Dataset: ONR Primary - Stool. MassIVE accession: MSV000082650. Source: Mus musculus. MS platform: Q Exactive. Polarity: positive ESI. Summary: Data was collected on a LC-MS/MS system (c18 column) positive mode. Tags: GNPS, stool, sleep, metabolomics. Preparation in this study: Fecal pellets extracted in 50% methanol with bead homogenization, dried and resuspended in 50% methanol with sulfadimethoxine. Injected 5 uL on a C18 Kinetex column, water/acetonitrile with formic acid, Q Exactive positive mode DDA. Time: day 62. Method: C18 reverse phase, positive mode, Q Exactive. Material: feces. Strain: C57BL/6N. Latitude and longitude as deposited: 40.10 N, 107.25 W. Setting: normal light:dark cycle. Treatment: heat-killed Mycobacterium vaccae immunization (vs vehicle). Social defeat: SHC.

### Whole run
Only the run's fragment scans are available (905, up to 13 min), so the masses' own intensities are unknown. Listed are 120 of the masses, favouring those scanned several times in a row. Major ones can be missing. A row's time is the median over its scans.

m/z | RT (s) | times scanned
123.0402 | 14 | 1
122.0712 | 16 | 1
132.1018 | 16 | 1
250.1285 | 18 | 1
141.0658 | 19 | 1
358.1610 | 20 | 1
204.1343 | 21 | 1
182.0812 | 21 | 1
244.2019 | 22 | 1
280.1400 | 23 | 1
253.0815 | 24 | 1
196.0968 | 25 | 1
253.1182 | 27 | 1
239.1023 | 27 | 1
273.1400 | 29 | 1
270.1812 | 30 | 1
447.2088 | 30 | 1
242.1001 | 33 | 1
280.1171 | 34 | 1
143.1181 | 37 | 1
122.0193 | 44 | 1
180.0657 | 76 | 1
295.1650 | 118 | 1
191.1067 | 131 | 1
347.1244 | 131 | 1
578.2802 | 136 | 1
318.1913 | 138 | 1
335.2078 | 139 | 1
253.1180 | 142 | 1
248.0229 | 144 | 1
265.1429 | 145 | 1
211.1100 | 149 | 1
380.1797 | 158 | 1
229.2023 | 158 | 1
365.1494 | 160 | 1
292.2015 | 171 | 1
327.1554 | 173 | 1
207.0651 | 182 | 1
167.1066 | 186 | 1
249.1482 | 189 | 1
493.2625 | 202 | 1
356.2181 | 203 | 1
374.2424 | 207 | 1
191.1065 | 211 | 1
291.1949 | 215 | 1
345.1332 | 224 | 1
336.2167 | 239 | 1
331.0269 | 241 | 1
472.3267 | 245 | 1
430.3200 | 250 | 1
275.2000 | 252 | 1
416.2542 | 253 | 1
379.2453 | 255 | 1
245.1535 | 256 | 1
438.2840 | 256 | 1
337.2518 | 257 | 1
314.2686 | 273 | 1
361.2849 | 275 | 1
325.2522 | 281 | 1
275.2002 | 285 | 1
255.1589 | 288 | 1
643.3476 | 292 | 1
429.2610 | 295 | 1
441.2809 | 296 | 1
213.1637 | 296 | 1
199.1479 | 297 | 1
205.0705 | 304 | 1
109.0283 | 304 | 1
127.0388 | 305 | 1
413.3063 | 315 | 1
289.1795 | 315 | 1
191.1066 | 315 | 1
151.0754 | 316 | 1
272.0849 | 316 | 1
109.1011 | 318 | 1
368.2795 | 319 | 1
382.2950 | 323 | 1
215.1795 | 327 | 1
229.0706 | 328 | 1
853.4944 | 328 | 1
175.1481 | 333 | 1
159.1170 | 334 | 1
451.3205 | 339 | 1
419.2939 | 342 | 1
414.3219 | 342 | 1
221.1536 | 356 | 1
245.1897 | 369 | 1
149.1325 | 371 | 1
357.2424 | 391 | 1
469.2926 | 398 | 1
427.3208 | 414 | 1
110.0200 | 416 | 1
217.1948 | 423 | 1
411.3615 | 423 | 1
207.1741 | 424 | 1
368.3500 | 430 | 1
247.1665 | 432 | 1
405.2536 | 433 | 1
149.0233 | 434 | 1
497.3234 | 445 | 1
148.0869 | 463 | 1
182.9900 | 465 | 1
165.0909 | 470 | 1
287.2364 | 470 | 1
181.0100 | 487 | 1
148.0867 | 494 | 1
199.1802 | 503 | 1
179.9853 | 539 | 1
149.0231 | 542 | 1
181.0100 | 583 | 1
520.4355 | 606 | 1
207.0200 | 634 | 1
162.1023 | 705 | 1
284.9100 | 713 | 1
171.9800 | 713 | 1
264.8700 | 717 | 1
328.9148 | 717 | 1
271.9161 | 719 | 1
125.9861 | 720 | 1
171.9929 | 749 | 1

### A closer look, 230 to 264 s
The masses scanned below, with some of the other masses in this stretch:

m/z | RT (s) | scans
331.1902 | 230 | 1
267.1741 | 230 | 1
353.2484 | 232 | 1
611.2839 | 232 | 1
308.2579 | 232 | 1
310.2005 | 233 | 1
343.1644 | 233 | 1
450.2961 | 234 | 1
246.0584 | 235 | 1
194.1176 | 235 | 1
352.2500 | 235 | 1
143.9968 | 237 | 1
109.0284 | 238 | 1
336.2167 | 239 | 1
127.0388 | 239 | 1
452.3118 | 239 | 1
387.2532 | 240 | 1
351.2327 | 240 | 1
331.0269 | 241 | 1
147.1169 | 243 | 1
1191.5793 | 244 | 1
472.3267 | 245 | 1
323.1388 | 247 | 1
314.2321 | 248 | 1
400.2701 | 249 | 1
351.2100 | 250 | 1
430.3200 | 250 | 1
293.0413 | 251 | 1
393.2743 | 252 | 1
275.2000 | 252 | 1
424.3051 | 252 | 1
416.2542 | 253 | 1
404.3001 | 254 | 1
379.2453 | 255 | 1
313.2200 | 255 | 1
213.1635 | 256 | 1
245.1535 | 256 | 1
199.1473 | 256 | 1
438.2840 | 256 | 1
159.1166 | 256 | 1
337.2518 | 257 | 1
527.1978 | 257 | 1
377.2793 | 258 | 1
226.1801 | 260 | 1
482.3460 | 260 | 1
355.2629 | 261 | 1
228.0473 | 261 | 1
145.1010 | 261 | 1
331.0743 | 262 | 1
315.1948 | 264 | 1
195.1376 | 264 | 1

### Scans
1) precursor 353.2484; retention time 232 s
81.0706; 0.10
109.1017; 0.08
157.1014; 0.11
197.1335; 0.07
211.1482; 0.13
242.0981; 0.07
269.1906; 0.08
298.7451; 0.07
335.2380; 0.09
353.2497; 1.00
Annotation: Composition C24H33O2+; not identified further. This scan alone may not settle the call. Confidence 0.94.
Peaks: 81.0706 C6H9+ | 109.1017 C8H13+ | 157.1014 C12H13+ | 197.1335 C15H17+ | 211.1482 C16H19+ | 269.1906 C19H25O+ | 335.2380 C24H31O+ | 353.2497 precursor

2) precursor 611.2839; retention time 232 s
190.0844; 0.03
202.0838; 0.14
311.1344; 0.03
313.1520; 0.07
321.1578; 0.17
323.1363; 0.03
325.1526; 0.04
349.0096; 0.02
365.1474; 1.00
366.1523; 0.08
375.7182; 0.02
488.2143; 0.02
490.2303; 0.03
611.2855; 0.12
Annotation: C33H40N4NaO6+; most likely C33H40N4O6 as [M+Na]+. No structure assigned. Confidence 0.97. Class: Tetrapyrroles and derivatives.
Candidates for C33H40N4O6 [M+Na]+, with the chance of each: C=CC1=C(C)C(Cc2[nH]c(Cc3[nH]c(CC4NC(=O)C(C)=C4C=C)c(C)c3CCC(=O)O)c(CCC(=O)O)c2C)NC1=O: 46% | C=CC1=C(C)C(Cc2[nH]c(Cc3[nH]c(CC4NC(=O)C(C=C)=C4C)c(C)c3CCC(=O)O)c(CCC(=O)O)c2C)NC1=O (in silico): 4% | not listed: 50%
Peaks: 202.0838 C10H13NNaO2+ | 321.1578 C18H22N2NaO2+ | 365.1474 C19H22N2NaO4+ | 611.2855 precursor

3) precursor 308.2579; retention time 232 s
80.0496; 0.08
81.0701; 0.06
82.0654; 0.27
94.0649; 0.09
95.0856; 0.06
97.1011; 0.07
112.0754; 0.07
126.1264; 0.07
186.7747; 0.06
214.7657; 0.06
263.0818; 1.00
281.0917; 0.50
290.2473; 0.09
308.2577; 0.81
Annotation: Composition C19H34NO2+; not identified further. This scan alone may not settle the call. Some main peaks are unassigned, so the spectrum may be mixed.

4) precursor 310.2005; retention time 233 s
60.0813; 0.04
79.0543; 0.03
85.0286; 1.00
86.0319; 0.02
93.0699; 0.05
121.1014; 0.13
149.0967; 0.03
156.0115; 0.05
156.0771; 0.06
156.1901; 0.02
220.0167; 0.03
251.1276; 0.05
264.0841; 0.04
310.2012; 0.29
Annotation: [M+H]+ of CAR 10:3, C17H27NO4 (rule-based lipid annotation). Double-bond position and branching are not determined.
Peaks: 85.0286 C4H5O2+ | 93.0699 C7H9+ | 121.1014 C9H13+ | 251.1276 C14H19O4+ | 310.2012 precursor

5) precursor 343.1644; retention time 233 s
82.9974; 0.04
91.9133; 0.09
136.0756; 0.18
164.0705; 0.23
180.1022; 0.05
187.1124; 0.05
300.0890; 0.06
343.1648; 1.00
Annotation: Best ion formula, uncertain: C19H23N2O4+. Confidence 0.59.
Peaks: 136.0756 C8H10NO+ | 164.0705 C9H10NO2+ | 180.1022 C10H14NO2+ | 187.1124 C13H15O+ | 343.1648 precursor

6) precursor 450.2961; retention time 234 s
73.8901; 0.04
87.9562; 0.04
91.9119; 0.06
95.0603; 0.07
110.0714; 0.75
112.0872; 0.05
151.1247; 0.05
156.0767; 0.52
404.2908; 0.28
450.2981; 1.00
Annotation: C24H40N3O5+; most likely C24H39N3O5 as [M+H]+. No structure assigned. Confidence 0.74. Class: Carboxylic acids and derivatives.
Peaks: 95.0603 C5H7N2+ | 110.0714 C5H8N3+ | 112.0872 C5H10N3+ | 156.0767 C6H10N3O2+ | 404.2908 C23H38N3O3+ | 450.2981 precursor

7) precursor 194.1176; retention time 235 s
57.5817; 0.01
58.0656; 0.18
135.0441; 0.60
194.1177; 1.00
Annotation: [M]+ of C11H16NO2; best candidate, uncertain: (4-carboxyphenyl)methyl-trimethylazanium, C[N+](C)(C)Cc1ccc(C(=O)O)cc1. Confidence 0.58.
Candidates for C11H16NO2 [M]+, with the chance of each: (4-carboxyphenyl)methyl-trimethylazanium, C[N+](C)(C)Cc1ccc(C(=O)O)cc1: 58% | (3-carboxyphenyl)methyl-trimethylazanium, C[N+](C)(C)Cc1cccc(C(=O)O)c1: 6% | not listed: 36%
Peaks: 58.0656 C3H8N+ | 135.0441 C8H7O2+ | 194.1177 precursor

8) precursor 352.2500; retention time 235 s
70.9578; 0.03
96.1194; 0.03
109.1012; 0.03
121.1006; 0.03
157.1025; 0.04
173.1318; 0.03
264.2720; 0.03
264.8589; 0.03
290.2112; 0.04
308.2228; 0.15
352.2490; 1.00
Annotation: Small ions: 121.1006 C9H13+, 109.1012 C8H13+.

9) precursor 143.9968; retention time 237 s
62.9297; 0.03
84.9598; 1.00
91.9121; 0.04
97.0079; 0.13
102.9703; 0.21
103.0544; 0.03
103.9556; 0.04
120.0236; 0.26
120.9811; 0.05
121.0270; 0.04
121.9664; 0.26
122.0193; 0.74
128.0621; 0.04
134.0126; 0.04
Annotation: Reads as inorganic or metal-containing ion. This scan alone may not settle the call. Confidence 0.78.

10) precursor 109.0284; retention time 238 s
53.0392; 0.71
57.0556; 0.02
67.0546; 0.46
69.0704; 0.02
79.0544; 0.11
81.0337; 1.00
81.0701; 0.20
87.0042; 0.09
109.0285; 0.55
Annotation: [M+H-H2O]+ of C6H6O3; a weak lead is 5-Hydroxymethyl-2-furancarboxaldehyde, O=Cc1ccc(CO)o1 or something close to it. Confidence 0.53.
Candidates, with the chance of each: 5-Hydroxymethyl-2-furancarboxaldehyde, O=Cc1ccc(CO)o1 as [M+H-H2O]+: 27% | 1,4-benzoquinone, O=C1C=CC(=O)C=C1 as [M+H]+: 4% | not listed: 69%
Peaks: 53.0392 C4H5+ | 81.0337 C5H5O+ | 109.0285 precursor

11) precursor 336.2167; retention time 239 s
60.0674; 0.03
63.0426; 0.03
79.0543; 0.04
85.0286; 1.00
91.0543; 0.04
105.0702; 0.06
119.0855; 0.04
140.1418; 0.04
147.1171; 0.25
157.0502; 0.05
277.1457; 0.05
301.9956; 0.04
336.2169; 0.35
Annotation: Composition C19H30NO4+; not identified further. Confidence 1.00. Class: Fatty Acyls.
Peaks: 85.0286 C4H5O2+ | 105.0702 C8H9+ | 119.0855 C9H11+ | 147.1171 C11H15+ | 157.0502 C7H9O4+ | 336.2169 precursor

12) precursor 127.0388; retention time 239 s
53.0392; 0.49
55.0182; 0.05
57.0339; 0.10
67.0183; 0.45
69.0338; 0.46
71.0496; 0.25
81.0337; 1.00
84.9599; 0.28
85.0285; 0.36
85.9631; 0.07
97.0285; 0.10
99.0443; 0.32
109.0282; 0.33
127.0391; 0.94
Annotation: Elutes with scan 10, and the two masses fit one molecule, C6H6O3, as [M+H-H2O]+ there and [M+H]+ here. That would make the ion C6H7O3+.
Peaks: 53.0392 C4H5+ | 55.0182 C3H3O+ | 57.0339 C3H5O+ | 67.0183 C4H3O+ | 69.0338 C4H5O+ | 71.0496 C4H7O+ | 81.0337 C5H5O+ | 85.0285 C4H5O2+ | 97.0285 C5H5O2+ | 99.0443 C5H7O2+ | 109.0282 C6H5O2+ | 127.0391 precursor

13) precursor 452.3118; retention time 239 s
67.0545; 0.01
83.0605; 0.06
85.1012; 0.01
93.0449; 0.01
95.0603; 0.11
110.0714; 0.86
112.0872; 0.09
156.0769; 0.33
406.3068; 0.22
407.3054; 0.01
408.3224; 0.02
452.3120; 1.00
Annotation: C24H42N3O5+; most likely C24H41N3O5 as [M+H]+. No structure assigned. Confidence 0.92. Class: Carboxylic acids and derivatives.
Candidates for C24H41N3O5 [M+H]+, with the chance of each: O=C(O)CCCCCCCCCCCCCCCCC(=O)NC(Cc1cnc[nH]1)C(=O)O (in silico): 9% | O=C(CCCCCCCC1OC1CCCCCCCCO)NC(Cc1cnc[nH]1)C(=O)O (in silico): 5% | not listed: 86%
Peaks: 83.0605 C4H7N2+ | 95.0603 C5H7N2+ | 110.0714 C5H8N3+ | 112.0872 C5H10N3+ | 156.0769 C6H10N3O2+ | 406.3068 C23H40N3O3+ | 452.3120 precursor

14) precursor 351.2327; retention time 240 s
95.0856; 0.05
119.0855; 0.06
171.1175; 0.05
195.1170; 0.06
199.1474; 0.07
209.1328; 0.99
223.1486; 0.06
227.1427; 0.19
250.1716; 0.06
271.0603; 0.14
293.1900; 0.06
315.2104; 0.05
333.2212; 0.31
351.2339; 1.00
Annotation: Best ion formula, uncertain: C24H31O2+. Possibly formed in the source. Confidence 0.73.
Peaks: 95.0856 C7H11+ | 119.0855 C9H11+ | 171.1175 C13H15+ | 195.1170 C15H15+ | 199.1474 C15H19+ | 209.1328 C16H17+ | 223.1486 C17H19+ | 227.1427 C16H19O+ | 293.1900 C21H25O+ | 315.2104 C24H27+ | 333.2212 C24H29O+ | 351.2339 precursor

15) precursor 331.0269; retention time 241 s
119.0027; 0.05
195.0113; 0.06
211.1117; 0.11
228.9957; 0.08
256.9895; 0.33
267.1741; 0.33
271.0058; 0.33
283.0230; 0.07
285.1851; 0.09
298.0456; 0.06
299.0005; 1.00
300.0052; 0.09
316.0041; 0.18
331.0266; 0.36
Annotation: Neutral losses: CH4O to 299.0005, C2H4O2 to 271.0058.

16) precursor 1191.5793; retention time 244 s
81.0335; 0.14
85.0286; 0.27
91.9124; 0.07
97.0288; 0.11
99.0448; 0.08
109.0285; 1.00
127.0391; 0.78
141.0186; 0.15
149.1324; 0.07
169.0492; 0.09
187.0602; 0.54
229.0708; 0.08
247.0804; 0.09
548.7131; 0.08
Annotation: Composition C57H91O26+; not identified further. Confidence 0.98. Class: Organooxygen compounds.
Peaks: 81.0335 C5H5O+ | 85.0286 C4H5O2+ | 97.0288 C5H5O2+ | 99.0448 C5H7O2+ | 109.0285 C6H5O2+ | 127.0391 C6H7O3+ | 141.0186 C6H5O4+ | 149.1324 C11H17+ | 169.0492 C8H9O4+ | 187.0602 C8H11O5+ | 229.0708 C10H13O6+ | 247.0804 C10H15O7+

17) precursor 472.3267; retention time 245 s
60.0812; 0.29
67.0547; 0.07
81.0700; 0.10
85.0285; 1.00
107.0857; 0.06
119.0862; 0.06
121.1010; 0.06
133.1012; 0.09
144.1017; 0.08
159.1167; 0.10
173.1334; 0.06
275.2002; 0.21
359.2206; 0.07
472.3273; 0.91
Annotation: C25H46NO7+; most likely C25H45NO7 as [M+H]+. No structure assigned. Confidence 0.92. Class: Fatty Acyls.
Peaks: 60.0812 C3H10N+ | 67.0547 C5H7+ | 81.0700 C6H9+ | 85.0285 C4H5O2+ | 107.0857 C8H11+ | 119.0862 C9H11+ | 121.1010 C9H13+ | 133.1012 C10H13+ | 144.1017 C7H14NO2+ | 159.1167 C12H15+ | 173.1334 C13H17+ | 359.2206 C22H31O4+ | 472.3273 precursor

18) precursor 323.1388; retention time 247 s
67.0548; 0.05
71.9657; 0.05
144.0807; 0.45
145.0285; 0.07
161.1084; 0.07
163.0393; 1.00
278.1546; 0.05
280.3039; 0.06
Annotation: C19H19N2O3+; most likely C19H18N2O3 as [M+H]+. No structure assigned. Confidence 0.98. Class: Indoles and derivatives.
Candidates for C19H18N2O3 [M+H]+, with the chance of each: O=C(C=Cc1ccc(O)c(O)c1)NCCc1c[nH]c2ccccc12: 24% | O=C(C=Cc1ccc(O)c(O)c1)NCCc1cc2ccccc2[nH]1: 8% | not listed: 68%
Peaks: 67.0548 C5H7+ | 144.0807 C10H10N+ | 145.0285 C9H5O2+ | 163.0393 C9H7O3+

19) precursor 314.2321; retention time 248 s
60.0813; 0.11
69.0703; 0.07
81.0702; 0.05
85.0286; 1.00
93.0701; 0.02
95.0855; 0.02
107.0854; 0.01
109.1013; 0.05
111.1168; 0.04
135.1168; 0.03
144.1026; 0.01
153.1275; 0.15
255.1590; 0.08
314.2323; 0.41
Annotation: CAR 10:1, C17H31NO4, [M+H]+; acylcarnitine by its class-specific fragments. The chain is known only by its carbons and double bonds.
Peaks: 60.0813 C3H10N+ | 69.0703 C5H9+ | 81.0702 C6H9+ | 85.0286 C4H5O2+ | 109.1013 C8H13+ | 153.1275 C10H17O+ | 255.1590 C14H23O4+ | 314.2323 precursor

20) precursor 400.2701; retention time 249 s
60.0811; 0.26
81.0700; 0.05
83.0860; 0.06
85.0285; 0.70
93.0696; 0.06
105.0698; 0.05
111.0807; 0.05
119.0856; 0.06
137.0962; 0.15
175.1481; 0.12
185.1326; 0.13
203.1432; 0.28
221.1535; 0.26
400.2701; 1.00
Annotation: CAR 14:2;O2, C21H37NO6, [M+H]+; acylcarnitine by its class-specific fragments. The places of the oxygens and of any double bond are not determined.
Peaks: 60.0811 C3H10N+ | 81.0700 C6H9+ | 83.0860 C6H11+ | 85.0285 C4H5O2+ | 93.0696 C7H9+ | 105.0698 C8H9+ | 111.0807 C7H11O+ | 119.0856 C9H11+ | 137.0962 C9H13O+ | 175.1481 C13H19+ | 185.1326 C14H17+ | 203.1432 C14H19O+ | 221.1535 C14H21O2+ | 400.2701 precursor

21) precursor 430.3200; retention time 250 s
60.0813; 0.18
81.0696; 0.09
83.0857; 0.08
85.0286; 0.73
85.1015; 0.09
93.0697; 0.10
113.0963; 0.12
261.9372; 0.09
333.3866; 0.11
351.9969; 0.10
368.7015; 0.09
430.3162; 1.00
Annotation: Small ions: 113.0963 C7H13O+, 93.0697 C7H9+, 85.1015 C6H13+, 85.0286 C4H5O2+, 83.0857 C6H11+, 81.0696 C6H9+, 60.0813 C3H10N+.

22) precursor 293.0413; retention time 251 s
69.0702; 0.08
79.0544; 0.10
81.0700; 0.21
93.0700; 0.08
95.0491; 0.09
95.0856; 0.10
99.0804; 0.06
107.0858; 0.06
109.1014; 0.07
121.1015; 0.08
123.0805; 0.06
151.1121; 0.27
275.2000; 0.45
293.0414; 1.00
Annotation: Composition C15H10NaO5+; not identified further. Another ion of the same compound would help confirm this.

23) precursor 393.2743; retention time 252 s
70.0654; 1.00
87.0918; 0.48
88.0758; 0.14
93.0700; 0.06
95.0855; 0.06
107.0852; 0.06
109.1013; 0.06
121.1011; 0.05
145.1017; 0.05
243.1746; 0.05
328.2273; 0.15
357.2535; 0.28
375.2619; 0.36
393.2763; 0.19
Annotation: C22H37N2O4+; most likely C22H36N2O4 as [M+H]+. No structure assigned. Confidence 0.83.
Peaks: 70.0654 C4H8N+ | 87.0918 C4H11N2+ | 88.0758 C4H10NO+ | 93.0700 C7H9+ | 95.0855 C7H11+ | 107.0852 C8H11+ | 109.1013 C8H13+ | 121.1011 C9H13+ | 145.1017 C11H13+ | 243.1746 C17H23O+ | 328.2273 C21H30NO2+ | 357.2535 C22H33N2O2+ | 393.2763 precursor

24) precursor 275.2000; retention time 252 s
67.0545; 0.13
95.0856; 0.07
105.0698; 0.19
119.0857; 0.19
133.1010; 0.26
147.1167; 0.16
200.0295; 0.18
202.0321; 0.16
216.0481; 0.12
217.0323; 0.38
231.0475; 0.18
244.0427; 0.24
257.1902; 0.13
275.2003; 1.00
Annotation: Composition C18H27O2+; not identified further. Confidence 0.99.
Peaks: 67.0545 C5H7+ | 95.0856 C7H11+ | 105.0698 C8H9+ | 119.0857 C9H11+ | 133.1010 C10H13+ | 147.1167 C11H15+ | 257.1902 C18H25O+ | 275.2003 precursor

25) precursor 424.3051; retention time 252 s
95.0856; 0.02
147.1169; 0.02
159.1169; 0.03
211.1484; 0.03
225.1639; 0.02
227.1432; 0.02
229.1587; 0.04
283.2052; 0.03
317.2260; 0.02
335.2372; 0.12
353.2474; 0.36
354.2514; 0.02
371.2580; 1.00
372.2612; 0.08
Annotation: [M+NH4]+ of C24H38O5; probably 3-Dehydrocholic acid, CC(CCC(=O)O)C1CCC2C3C(O)CC4CC(=O)CCC4(C)C3CC(O)C12C or a near isomer. Confidence 0.88. Class: Steroids and steroid derivatives.
Candidates for C24H38O5 [M+NH4]+, with the chance of each: 3-Dehydrocholic acid, CC(CCC(=O)O)C1CCC2C3C(O)CC4CC(=O)CCC4(C)C3CC(O)C12C: 39% | not listed: 61%
Peaks: 335.2372 C24H31O+ | 353.2474 C24H33O2+ | 371.2580 C24H35O3+

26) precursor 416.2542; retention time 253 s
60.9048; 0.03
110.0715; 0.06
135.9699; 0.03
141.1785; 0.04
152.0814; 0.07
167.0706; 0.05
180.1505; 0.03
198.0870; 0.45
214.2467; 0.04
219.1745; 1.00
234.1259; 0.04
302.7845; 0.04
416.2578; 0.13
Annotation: C23H34N3O4+; most likely C23H33N3O4 as [M+H]+. No structure assigned. Confidence 0.76.
Candidates for C23H33N3O4 [M+H]+, with the chance of each: CC(=O)NC(Cc1cncn1Cc1cc(C(C)(C)C)c(O)c(C(C)(C)C)c1)C(=O)O (in silico): 11% | CC(=O)NC(Cc1cn(Cc2cc(C(C)(C)C)c(O)c(C(C)(C)C)c2)cn1)C(=O)O (in silico): 4% | not listed: 85%
Peaks: 110.0715 C5H8N3+ | 152.0814 C7H10N3O+ | 167.0706 C9H11O3+ | 198.0870 C8H12N3O3+ | 219.1745 C15H23O+ | 416.2578 precursor

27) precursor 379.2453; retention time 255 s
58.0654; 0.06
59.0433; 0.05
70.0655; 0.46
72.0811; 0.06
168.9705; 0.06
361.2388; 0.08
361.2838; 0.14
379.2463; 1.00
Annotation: Small ions: 72.0811 C4H10N+, 70.0655 C4H8N+, 58.0654 C3H8N+.

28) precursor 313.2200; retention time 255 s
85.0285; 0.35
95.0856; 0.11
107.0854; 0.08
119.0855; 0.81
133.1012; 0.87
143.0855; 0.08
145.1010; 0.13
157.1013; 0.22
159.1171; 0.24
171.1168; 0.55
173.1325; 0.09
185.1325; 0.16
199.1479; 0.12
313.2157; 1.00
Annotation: Small ions: 107.0854 C8H11+, 95.0856 C7H11+, 85.0285 C4H5O2+. Candidate ion formulas, none certain: C18H33O2S+ 0.12.

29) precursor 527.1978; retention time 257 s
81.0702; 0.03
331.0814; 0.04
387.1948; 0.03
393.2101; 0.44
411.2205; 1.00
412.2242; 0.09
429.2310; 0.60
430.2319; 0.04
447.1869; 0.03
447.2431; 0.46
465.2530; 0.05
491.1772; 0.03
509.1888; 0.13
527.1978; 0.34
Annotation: Neutral losses: H2O to 509.1888, SO3 to 447.2431. Candidate ion formulas, none certain: C25H36ClN2O6S+ 0.12.

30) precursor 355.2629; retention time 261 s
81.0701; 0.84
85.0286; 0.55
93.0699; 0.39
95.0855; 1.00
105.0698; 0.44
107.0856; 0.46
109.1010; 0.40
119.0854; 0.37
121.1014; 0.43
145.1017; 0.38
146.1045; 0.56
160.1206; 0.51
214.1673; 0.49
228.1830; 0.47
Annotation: Best ion formula, uncertain: C24H35O2+. Confidence 0.84.
Peaks: 81.0701 C6H9+ | 85.0286 C4H5O2+ | 93.0699 C7H9+ | 95.0855 C7H11+ | 105.0698 C8H9+ | 107.0856 C8H11+ | 109.1010 C8H13+ | 119.0854 C9H11+ | 121.1014 C9H13+ | 145.1017 C11H13+

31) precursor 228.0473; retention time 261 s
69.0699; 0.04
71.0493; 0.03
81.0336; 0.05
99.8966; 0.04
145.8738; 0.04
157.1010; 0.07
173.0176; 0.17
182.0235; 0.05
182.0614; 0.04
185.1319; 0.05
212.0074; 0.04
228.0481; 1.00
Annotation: Small ions: 71.0493 C4H7O+.

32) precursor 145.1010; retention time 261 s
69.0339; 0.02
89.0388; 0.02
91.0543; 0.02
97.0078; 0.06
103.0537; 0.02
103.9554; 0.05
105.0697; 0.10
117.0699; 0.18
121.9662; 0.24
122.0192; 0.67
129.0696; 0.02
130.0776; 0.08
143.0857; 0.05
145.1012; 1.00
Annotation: Composition C11H13+; not identified further. This scan alone may not settle the call.

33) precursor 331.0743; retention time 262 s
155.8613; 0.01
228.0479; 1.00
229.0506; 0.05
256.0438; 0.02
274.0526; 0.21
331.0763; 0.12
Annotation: Best ion formula, uncertain: C16H15N2O4S+. Confidence 0.70. Class: Carboxylic acids and derivatives.
Candidates for C16H14N2O4S [M+H]+, with the chance of each: CC(C(=O)NCC(=O)O)c1ccc2oc(-c3cccs3)nc2c1 (in silico): 12% | not listed: 88%
Peaks: 228.0479 C13H10NOS+ | 274.0526 C14H12NO3S+ | 331.0763 precursor

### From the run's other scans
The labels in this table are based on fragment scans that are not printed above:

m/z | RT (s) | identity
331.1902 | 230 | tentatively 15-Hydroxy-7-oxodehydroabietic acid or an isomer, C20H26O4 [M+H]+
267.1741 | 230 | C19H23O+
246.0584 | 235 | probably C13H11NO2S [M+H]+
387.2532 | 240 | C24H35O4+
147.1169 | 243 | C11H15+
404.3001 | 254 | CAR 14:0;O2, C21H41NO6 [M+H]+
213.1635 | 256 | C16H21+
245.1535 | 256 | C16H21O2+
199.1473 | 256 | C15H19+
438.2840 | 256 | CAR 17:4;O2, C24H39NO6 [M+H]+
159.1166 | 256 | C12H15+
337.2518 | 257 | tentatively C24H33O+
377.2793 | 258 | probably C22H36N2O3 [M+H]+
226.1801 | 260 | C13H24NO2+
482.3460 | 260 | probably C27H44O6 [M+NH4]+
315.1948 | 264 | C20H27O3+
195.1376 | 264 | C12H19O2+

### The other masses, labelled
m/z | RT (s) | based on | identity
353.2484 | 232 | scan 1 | probably C24H33O2+
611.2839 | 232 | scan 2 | probably C33H40N4O6 [M+Na]+
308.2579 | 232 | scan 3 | probably C19H34NO2+ (the spectrum may be mixed)
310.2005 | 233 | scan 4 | CAR 10:3, C17H27NO4 [M+H]+
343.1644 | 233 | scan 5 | tentatively C19H23N2O4+
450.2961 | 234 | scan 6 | probably C24H39N3O5 [M+H]+
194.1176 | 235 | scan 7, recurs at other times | tentatively (4-carboxyphenyl)methyl-trimethylazanium, C11H16NO2 [M]+, usually a lab contaminant (perhaps background, or a peak's tail)
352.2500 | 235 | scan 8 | unknown
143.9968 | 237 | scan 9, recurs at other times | probably an inorganic or metal-containing ion (perhaps background, or a peak's tail)
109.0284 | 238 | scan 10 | tentatively 5-Hydroxymethyl-2-furancarboxaldehyde or an isomer, C6H6O3 [M+H-H2O]+
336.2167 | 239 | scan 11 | C19H30NO4+
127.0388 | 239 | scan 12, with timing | probably [M+H]+ of the molecule that gives 109.0284 (tentatively 5-Hydroxymethyl-2-furancarboxaldehyde or an isomer)
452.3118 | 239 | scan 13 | probably C24H41N3O5 [M+H]+
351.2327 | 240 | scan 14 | tentatively C24H31O2+
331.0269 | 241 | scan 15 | unknown
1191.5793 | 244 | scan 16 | C57H91O26+
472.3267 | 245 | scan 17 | probably C25H45NO7 [M+H]+
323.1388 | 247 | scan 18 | probably C19H18N2O3 [M+H]+
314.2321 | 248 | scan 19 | CAR 10:1, C17H31NO4 [M+H]+
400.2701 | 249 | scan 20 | CAR 14:2;O2, C21H37NO6 [M+H]+
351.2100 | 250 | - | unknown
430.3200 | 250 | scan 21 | unknown
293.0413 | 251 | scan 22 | probably C15H10NaO5+
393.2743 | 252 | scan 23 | probably C22H36N2O4 [M+H]+
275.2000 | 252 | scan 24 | C18H27O2+
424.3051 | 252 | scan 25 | likely 3-Dehydrocholic acid or an isomer, C24H38O5 [M+NH4]+
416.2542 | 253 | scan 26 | probably C23H33N3O4 [M+H]+
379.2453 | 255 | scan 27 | unknown
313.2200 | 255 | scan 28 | unknown
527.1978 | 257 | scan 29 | unknown
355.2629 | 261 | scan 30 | tentatively C24H35O2+
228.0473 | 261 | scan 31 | unknown
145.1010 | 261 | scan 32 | probably C11H13+
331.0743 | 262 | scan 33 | tentatively C16H15N2O4S+

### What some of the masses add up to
- At 238 s, 2 masses probably come from one molecule, tentatively 5-Hydroxymethyl-2-furancarboxaldehyde or an isomer (C6H6O3): 109.0284 [M+H-H2O]+ and 127.0388 [M+H]+.